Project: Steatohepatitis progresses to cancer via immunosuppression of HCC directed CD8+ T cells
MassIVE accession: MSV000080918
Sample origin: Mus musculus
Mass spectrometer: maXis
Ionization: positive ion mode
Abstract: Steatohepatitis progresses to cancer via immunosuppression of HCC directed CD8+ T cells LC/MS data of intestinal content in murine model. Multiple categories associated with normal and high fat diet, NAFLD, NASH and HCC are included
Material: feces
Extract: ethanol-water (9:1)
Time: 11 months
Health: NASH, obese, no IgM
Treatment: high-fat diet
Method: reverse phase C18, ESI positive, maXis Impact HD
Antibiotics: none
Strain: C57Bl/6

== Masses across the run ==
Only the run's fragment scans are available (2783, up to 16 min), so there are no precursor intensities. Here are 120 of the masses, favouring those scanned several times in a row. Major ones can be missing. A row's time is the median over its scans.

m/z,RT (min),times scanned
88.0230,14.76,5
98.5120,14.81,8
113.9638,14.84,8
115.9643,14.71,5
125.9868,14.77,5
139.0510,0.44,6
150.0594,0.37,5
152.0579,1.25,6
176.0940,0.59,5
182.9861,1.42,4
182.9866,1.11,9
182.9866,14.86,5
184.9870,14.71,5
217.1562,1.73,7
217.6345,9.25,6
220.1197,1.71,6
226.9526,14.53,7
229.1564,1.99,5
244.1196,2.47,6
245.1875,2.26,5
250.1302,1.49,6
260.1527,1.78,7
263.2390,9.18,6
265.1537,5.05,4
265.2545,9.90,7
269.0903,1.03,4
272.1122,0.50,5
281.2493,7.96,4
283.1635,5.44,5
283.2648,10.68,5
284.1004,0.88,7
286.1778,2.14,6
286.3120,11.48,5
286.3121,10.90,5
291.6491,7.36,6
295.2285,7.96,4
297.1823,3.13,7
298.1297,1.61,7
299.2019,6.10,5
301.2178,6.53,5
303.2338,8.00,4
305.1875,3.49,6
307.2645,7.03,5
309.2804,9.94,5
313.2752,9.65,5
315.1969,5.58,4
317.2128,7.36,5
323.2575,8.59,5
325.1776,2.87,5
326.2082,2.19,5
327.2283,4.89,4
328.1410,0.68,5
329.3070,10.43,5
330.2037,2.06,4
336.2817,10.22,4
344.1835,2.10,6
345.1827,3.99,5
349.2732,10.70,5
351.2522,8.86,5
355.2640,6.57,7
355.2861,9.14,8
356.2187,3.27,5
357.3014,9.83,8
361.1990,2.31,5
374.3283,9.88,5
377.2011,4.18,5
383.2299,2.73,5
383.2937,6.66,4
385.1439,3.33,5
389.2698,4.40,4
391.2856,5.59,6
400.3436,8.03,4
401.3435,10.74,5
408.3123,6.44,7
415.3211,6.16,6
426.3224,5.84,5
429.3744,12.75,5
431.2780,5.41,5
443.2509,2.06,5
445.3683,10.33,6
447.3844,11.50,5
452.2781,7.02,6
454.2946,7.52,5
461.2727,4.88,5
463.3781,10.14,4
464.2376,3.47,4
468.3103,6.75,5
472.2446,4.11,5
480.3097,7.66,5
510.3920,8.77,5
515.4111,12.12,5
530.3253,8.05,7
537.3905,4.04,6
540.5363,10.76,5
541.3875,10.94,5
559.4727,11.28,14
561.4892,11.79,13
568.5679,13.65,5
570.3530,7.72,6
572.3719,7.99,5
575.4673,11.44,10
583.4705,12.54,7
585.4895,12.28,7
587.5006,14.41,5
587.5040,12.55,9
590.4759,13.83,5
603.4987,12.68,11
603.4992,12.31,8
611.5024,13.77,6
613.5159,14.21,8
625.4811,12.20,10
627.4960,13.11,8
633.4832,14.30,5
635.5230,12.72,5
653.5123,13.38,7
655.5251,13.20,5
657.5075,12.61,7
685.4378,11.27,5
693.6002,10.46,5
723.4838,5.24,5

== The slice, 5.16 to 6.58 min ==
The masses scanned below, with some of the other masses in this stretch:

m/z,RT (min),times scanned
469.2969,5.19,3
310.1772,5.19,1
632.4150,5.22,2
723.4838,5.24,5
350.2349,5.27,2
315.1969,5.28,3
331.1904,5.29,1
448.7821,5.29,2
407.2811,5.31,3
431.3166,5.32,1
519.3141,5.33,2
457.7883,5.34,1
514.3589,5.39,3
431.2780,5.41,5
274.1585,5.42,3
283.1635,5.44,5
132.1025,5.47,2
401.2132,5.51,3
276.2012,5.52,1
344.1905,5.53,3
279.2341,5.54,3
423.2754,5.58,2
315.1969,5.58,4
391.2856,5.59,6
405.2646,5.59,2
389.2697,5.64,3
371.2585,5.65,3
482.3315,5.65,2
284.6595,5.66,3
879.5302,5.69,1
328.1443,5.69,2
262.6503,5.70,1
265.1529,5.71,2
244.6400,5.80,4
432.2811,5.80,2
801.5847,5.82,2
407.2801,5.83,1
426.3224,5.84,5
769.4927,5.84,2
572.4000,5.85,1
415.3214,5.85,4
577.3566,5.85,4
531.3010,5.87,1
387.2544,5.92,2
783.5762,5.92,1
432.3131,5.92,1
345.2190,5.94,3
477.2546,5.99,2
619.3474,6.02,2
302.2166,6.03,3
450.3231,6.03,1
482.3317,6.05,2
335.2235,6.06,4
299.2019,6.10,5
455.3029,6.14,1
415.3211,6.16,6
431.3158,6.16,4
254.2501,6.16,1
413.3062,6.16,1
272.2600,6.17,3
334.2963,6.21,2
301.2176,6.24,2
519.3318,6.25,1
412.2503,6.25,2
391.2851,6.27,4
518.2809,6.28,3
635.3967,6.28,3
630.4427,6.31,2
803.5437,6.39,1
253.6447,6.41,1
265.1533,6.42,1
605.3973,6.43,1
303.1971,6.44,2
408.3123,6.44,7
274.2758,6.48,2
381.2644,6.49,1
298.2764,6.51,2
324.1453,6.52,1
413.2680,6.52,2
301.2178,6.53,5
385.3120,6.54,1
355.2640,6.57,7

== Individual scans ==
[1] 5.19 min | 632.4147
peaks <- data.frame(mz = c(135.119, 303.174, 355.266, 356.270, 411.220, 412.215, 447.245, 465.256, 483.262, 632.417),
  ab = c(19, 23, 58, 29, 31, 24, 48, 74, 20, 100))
Ion C36H51FN7O2+; neutral C36H50FN7O2, RDBE 15; structure open.
Fragment ions:
- 632.417: C36H51FN7O2+ (precursor)
- 447.245: C28H32FN2O2+
- 135.119: C7H16FO+

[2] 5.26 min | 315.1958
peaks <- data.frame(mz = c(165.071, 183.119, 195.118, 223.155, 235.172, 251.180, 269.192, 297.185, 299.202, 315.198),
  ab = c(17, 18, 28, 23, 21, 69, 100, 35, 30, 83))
The ion is C20H27O3+.
Fragment ions:
- 315.198: C20H27O3+ (precursor)
- 297.185: C20H25O2+
- 269.192: C19H25O+
- 251.180: C19H23+
- 195.118: C15H15+
- 183.119: C14H15+
- 165.071: C13H9+

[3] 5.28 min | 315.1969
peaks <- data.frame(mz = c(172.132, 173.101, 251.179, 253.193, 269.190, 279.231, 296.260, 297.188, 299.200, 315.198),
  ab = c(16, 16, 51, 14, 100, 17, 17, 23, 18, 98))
The ion is C20H27O3+.
Fragment ions:
- 315.198: C20H27O3+ (precursor)
- 297.188: C20H25O2+
- 269.190: C19H25O+
- 251.179: C19H23+

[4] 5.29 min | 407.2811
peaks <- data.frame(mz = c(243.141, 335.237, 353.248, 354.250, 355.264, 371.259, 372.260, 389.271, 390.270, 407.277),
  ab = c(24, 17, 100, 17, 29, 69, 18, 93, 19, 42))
The ion is C24H39O5+.
Fragment ions:
- 407.277: C24H39O5+ (precursor)
- 389.271: C24H37O4+
- 371.259: C24H35O3+
- 353.248: C24H33O2+
- 335.237: C24H31O+

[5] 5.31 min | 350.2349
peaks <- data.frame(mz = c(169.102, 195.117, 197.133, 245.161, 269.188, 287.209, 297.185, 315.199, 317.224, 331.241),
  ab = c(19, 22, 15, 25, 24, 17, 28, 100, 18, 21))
Tentative composition C20H32NO4+.

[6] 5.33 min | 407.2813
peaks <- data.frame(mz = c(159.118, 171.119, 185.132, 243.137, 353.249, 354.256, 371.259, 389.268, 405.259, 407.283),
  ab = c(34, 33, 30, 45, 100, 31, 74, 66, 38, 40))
The ion is C24H39O5+.
Fragment ions:
- 407.283: C24H39O5+ (precursor)
- 389.268: C24H37O4+
- 371.259: C24H35O3+
- 353.249: C24H33O2+
- 185.132: C14H17+
- 171.119: C13H15+
- 159.118: C12H15+

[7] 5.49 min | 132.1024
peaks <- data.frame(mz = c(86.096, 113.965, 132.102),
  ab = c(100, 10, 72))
Likely formula C6H13NO2 ([M+H]+, ion C6H14NO2+).
Fragment ions:
- 132.102: C6H14NO2+ (precursor)
- 86.096: C5H12N+

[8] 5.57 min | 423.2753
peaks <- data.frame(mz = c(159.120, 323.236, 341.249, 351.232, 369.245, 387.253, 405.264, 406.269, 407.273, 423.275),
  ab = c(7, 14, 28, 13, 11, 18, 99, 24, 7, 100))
The ion is C24H39O6+.
Fragment ions:
- 423.275: C24H39O6+ (precursor)
- 405.264: C24H37O5+
- 387.253: C24H35O4+
- 369.245: C24H33O3+
- 351.232: C24H31O2+
- 341.249: C23H33O2+
- 323.236: C23H31O+

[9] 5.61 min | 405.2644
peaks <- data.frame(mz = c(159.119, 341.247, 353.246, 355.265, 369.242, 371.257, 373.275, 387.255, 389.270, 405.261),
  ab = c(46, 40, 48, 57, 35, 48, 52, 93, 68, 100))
Tentative composition C24H37O5+.

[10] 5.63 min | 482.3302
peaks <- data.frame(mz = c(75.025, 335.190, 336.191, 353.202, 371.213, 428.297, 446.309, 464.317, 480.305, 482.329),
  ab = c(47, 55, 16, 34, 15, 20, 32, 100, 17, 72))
Likely formula C27H47NO4S ([M+H]+, ion C27H48NO4S+).
Fragment ions:
- 482.329: C27H48NO4S+ (precursor)
- 464.317: C27H46NO3S+
- 446.309: C27H44NO2S+
Chance of each structure for C27H47NO4S [M+H]+:
- 26% CSCCNC(=O)CCC(C)C1CCC2C3C(O)C(O)C4CC(O)CCC4(C)C3CCC12C
- 11% CSCCNC(=O)CCC(C)C1CCC2C3C(O)CC4CC(O)CCC4(C)C3CC(O)C12C
- 7% CSCCNC1CCC2(C)C(C1)CC(O)C1C2CC(O)C2(C)C(C(C)CCC(=O)O)CCC12
- 56% not listed

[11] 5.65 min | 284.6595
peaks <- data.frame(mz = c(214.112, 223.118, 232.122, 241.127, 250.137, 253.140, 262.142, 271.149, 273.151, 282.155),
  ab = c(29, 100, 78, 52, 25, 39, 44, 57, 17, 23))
Unknown.

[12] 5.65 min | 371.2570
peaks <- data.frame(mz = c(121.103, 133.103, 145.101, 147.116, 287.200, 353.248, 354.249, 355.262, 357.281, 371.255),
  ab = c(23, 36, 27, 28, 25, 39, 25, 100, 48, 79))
Neutral losses: H2O to 353.248. Small ions: 121.103 C9H13+.

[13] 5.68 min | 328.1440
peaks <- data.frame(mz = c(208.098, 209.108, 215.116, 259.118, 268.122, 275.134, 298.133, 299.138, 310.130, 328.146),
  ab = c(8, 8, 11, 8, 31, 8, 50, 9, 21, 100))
Neutral losses: CH2O to 298.133, C2H4O2 to 268.122.

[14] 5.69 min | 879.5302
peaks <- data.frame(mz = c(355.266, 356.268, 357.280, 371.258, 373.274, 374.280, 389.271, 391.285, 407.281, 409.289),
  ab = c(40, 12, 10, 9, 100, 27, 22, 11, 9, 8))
Tentative composition C48H79O12S+. A better scan would help confirm this.
Fragment ions:
- 409.289: C31H37+
- 391.285: C24H39O4+
- 373.274: C24H37O3+
- 371.258: C24H35O3+
- 357.280: C24H37O2+

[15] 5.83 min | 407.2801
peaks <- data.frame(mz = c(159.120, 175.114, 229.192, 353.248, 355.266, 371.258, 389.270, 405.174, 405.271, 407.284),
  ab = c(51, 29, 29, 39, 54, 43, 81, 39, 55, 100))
The ion is C24H39O5+. May be an in-source fragment.

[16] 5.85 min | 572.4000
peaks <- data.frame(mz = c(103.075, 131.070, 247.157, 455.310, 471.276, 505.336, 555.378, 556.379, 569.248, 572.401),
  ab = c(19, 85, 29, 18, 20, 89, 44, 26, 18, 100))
Tentative composition C27H58NO11+. A better scan would help confirm this.
Fragment ions:
- 572.401: C27H58NO11+ (precursor)
- 555.378: C27H55O11+
- 505.336: C26H49O9+
- 131.070: C6H11O3+
- 103.075: C5H11O2+

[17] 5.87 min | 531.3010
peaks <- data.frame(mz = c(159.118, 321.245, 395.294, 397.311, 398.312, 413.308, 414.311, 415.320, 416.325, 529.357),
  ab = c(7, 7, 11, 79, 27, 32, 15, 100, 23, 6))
The ion is C27H47O8S+.

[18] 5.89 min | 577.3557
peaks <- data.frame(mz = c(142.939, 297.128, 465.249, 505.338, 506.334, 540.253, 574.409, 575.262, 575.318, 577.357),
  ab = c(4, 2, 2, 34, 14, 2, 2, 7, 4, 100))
Likely formula C27H54O11 ([M+Na]+, ion C27H54NaO11+). Another ion of the same compound would help confirm this.

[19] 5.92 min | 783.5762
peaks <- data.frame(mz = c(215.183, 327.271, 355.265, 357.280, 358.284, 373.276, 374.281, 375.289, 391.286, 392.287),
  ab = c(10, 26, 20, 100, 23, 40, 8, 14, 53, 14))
Tentative composition C48H79O8+.
Fragment ions:
- 391.286: C24H39O4+
- 375.289: C24H39O3+
- 373.276: C24H37O3+
- 357.280: C24H37O2+
- 355.265: C24H35O2+
- 327.271: C23H35O+
Chance of each structure for C48H78O8 [M+H]+:
- 29% CC(CCC(=O)OC1CCC2(C)C(C1)CC(O)C1C2CC(O)C2(C)C(C(C)CCC(=O)O)CCC12)C1CCC2C3CCC4CC(O)CCC4(C)C3CC(O)C12C
- 14% CC(CCC(=O)O)C1CCC2C3C(O)CC4CC(OC(=O)CCC(C)C5CCC6C7C(O)CC8CC(O)CCC8(C)C7CC(O)C56C)CCC4(C)C3CCC12C
- 4% CC(CCC(=O)OC1CCC2(C)C(C1)CC(O)C1C2CC(O)C2(C)C(C(C)CCC(=O)O)CCC12)C1CCC2C3C(O)CC4CC(O)CCC4(C)C3CCC12C
- 53% not listed

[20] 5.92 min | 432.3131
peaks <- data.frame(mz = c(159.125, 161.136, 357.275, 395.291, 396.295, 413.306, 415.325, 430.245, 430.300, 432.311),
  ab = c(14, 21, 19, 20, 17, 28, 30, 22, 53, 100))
Tentative composition C26H42NO4+. Much of the strong signal is not assigned to this ion.

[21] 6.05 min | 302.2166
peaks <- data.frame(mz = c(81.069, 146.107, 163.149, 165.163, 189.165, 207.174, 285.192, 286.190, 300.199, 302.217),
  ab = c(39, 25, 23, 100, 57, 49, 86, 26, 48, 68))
Tentative composition C16H32NO2S+. A better scan would help confirm this.
Fragment ions:
- 302.217: C16H32NO2S+ (precursor)
- 207.174: C14H23O+
- 189.165: C14H21+
- 165.163: C12H21+
- 163.149: C12H19+
- 81.069: C6H9+

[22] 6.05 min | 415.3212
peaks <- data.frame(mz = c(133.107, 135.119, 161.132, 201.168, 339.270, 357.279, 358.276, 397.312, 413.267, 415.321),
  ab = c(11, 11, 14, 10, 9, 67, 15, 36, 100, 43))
Tentative composition C27H43O3+.

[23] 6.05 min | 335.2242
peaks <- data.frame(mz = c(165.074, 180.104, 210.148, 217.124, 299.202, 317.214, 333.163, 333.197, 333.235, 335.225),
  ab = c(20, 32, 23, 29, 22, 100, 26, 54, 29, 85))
Likely formula C20H30O4 ([M+H]+, ion C20H31O4+). Much of the strong signal is not assigned to this ion.

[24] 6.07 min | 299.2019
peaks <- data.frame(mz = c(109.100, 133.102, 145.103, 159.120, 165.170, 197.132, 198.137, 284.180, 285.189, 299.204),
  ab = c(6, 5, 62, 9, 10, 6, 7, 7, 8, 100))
Tentative composition C20H27O2+.
Fragment ions:
- 299.204: C20H27O2+ (precursor)
- 285.189: C19H25O2+
- 197.132: C15H17+
- 145.103: C11H13+
- 133.102: C10H13+
- 109.100: C8H13+

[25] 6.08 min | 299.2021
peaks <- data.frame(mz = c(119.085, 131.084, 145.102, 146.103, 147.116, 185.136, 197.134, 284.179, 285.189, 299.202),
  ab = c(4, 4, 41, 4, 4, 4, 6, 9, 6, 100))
Tentative composition C20H27O2+. A better scan would help confirm this.
Fragment ions:
- 299.202: C20H27O2+ (precursor)
- 197.134: C15H17+
- 147.116: C11H15+
- 145.102: C11H13+
- 119.085: C9H11+

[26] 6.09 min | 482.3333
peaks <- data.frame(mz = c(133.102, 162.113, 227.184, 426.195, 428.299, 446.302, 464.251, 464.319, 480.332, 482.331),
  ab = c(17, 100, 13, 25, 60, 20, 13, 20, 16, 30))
[M+H]+ of C27H47NO4S; a weak lead is CSCCNC(=O)CCC(C)C1CCC2C3C(O)CC4CC(O)CCC4(C)C3CC(O)C12C or something close to it. Class: Steroids and steroid derivatives. A better scan would help confirm this.
Fragment ions:
- 482.331: C27H48NO4S+ (precursor)
- 464.319: C27H46NO3S+
- 428.299: C27H42NOS+
- 227.184: C14H27S+
- 162.113: C7H16NO3+
- 133.102: C10H13+
Chance of each structure for C27H47NO4S [M+H]+:
- 33% CSCCNC(=O)CCC(C)C1CCC2C3C(O)CC4CC(O)CCC4(C)C3CC(O)C12C
- 10% CSCCNC(=O)CCC(C)C1CCC2C3C(O)C(O)C4CC(O)CCC4(C)C3CCC12C
- 57% not listed

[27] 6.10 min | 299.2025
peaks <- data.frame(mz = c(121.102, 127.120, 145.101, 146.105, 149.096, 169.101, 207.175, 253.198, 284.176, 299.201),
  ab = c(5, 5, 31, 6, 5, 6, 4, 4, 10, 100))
Tentative composition C20H27O2+.
Fragment ions:
- 299.201: C20H27O2+ (precursor)
- 253.198: C19H25+
- 207.175: C14H23O+
- 169.101: C13H13+
- 149.096: C10H13O+
- 145.101: C11H13+
- 121.102: C9H13+

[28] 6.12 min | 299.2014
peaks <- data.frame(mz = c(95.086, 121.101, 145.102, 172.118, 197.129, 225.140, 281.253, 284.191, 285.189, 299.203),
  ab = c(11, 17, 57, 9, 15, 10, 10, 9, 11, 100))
Tentative composition C20H27O2+.

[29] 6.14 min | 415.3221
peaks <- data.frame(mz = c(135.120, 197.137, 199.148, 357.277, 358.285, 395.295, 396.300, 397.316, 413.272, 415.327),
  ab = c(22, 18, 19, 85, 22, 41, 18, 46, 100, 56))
Tentative composition C27H43O3+.

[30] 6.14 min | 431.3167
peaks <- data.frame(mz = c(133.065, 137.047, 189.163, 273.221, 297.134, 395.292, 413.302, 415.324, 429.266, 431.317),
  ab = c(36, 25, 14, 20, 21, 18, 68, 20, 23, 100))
Tentative composition C27H43O4+.

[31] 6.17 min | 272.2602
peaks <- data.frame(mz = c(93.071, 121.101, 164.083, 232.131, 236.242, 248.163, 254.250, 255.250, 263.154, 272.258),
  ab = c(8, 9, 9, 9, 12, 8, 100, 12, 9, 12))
Tentative composition C16H34NO2+.
Fragment ions:
- 272.258: C16H34NO2+ (precursor)
- 254.250: C16H32NO+
- 121.101: C9H13+
- 93.071: C7H9+

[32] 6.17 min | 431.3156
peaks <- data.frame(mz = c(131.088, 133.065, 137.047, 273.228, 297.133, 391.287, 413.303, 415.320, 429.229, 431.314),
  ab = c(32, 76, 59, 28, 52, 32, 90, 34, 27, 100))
Tentative composition C27H43O4+.

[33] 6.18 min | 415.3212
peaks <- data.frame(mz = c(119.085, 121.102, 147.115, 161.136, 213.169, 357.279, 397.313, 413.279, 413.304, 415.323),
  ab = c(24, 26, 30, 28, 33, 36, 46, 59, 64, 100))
The ion is C27H43O3+.

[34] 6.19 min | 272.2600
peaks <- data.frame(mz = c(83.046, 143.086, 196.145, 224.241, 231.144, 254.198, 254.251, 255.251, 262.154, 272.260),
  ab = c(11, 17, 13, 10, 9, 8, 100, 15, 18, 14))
Tentative composition C16H34NO2+.
Fragment ions:
- 272.260: C16H34NO2+ (precursor)
- 254.251: C16H32NO+

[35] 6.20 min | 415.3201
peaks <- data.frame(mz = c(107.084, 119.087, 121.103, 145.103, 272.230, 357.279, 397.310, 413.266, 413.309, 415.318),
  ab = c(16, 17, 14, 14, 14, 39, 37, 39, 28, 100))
Neutral losses: H2O to 397.310. Small ions: 145.103 C11H13+, 119.087 C9H11+.

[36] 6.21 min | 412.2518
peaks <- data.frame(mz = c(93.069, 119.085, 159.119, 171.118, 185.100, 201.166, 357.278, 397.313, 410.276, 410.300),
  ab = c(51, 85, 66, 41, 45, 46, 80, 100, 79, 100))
Small ions: 171.118 C13H15+.

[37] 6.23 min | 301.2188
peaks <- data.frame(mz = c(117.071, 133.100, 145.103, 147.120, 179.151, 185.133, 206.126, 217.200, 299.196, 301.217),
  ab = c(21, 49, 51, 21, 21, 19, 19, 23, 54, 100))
Tentative composition C20H29O2+. A better scan would help confirm this. Much of the strong signal is not assigned to this ion.

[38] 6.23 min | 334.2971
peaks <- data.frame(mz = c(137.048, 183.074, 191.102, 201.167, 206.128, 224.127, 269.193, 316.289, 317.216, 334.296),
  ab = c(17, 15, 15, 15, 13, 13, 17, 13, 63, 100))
Tentative composition C18H40NO4+. A better scan would help confirm this. Much of the strong signal is not assigned to this ion.

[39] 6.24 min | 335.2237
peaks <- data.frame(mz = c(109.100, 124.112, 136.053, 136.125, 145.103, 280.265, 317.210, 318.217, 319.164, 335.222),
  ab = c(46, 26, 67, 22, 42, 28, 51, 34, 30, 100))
Tentative composition C20H31O4+.

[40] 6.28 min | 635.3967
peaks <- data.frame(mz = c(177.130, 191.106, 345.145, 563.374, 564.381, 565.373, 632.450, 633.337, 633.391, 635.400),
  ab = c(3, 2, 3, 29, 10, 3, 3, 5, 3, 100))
Tentative composition C30H60NaO12+. Another ion of the same compound would help confirm this.
Fragment ions:
- 635.400: C30H60NaO12+ (precursor)
- 563.374: C27H56NaO10+

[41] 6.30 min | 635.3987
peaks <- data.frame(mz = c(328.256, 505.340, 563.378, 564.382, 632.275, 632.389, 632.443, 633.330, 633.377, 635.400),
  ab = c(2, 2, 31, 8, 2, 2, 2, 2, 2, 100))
Tentative composition C30H60NaO12+. Another ion of the same compound would help confirm this.

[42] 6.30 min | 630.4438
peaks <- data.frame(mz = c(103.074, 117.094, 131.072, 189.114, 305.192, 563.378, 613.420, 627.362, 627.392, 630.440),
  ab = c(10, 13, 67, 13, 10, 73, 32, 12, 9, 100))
Tentative composition C30H64NO12+. A better scan would help confirm this.
Fragment ions:
- 630.440: C30H64NO12+ (precursor)
- 613.420: C30H61O12+
- 563.378: C29H55O10+
- 305.192: C22H25O+
- 189.114: C9H17O4+
- 131.072: C6H11O3+
- 103.074: C5H11O2+

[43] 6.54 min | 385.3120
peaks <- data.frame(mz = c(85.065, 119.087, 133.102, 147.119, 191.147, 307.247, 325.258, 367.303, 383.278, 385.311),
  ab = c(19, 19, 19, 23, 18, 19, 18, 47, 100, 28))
Neutral losses: H2O to 367.303. Small ions: 133.102 C10H13+, 119.087 C9H11+.

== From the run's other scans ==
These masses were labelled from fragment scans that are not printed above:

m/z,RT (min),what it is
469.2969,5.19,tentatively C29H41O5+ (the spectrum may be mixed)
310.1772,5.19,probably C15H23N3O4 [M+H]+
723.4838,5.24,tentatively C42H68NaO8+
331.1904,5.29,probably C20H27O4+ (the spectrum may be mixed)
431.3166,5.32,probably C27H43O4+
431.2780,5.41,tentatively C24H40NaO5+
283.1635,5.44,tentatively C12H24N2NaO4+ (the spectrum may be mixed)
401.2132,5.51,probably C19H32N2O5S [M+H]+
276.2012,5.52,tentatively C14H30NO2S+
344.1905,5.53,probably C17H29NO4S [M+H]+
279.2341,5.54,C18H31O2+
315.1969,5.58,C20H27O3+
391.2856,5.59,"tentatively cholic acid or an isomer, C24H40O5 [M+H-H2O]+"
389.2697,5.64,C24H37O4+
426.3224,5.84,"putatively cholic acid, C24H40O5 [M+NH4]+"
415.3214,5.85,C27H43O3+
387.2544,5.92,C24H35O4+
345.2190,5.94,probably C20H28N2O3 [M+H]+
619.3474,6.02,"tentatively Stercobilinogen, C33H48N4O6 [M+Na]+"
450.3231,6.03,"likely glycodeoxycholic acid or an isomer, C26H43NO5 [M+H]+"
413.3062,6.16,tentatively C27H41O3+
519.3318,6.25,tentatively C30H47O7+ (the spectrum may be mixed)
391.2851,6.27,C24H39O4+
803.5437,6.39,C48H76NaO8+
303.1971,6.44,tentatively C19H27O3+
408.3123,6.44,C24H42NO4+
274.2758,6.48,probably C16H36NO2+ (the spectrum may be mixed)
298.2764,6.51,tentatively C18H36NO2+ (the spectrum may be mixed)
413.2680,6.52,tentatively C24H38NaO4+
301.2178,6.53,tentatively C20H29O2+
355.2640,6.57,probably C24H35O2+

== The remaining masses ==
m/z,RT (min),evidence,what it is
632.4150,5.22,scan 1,C36H51FN7O2+
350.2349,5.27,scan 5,tentatively C20H32NO4+
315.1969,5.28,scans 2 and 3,C20H27O3+
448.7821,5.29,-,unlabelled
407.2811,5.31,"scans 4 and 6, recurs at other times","C24H39O5+ (perhaps background, or a peak's tail)"
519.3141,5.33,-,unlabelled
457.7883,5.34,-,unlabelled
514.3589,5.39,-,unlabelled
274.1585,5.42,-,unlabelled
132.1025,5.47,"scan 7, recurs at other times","probably C6H13NO2 [M+H]+ (perhaps background, or a peak's tail)"
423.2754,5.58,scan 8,C24H39O6+
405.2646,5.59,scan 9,tentatively C24H37O5+
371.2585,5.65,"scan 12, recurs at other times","unlabelled (perhaps background, or a peak's tail)"
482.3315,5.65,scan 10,probably C27H47NO4S [M+H]+
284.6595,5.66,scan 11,unlabelled
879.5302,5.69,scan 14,tentatively C48H79O12S+
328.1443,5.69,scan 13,unlabelled
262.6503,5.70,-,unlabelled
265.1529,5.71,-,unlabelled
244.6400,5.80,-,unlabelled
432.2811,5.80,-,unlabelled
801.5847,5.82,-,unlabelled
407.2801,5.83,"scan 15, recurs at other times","probably C24H39O5+ (perhaps background, or a peak's tail)"
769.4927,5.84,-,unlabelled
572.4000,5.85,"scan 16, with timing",probably [M+NH4]+ of the molecule that gives 577.3566 (C27H54O11)
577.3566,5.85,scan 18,probably C27H54O11 [M+Na]+
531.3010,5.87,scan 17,probably C27H47O8S+
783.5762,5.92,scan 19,tentatively C48H79O8+
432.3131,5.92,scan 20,tentatively C26H42NO4+ (the spectrum may be mixed)
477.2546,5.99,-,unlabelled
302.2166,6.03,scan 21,tentatively C16H32NO2S+
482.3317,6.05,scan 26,"tentatively CSCCNC(=O)CCC(C)C1CCC2C3C(O)CC4CC(O)CCC4(C)C3CC(O)C12C or an isomer, C27H47NO4S [M+H]+"
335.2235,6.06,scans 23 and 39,probably C20H30O4 [M+H]+ (the spectrum may be mixed)
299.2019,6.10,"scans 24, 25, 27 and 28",tentatively C20H27O2+
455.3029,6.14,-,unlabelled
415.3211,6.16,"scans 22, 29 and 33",tentatively C27H43O3+
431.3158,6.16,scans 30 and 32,tentatively C27H43O4+
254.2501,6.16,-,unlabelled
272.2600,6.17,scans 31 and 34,tentatively C16H34NO2+
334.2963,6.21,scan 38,tentatively C18H40NO4+ (the spectrum may be mixed)
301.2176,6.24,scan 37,tentatively C20H29O2+ (the spectrum may be mixed)
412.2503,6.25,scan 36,unlabelled
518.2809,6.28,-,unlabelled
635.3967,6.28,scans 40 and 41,tentatively C30H60NaO12+
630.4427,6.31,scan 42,tentatively C30H64NO12+
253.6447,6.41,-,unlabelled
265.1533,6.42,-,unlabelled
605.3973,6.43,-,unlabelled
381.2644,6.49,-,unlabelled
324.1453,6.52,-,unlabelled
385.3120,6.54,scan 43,unlabelled

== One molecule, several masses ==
- At 5.85 min, 2 masses probably come from one molecule, C27H54O11: 577.3566 [M+Na]+ and 572.4000 [M+NH4]+.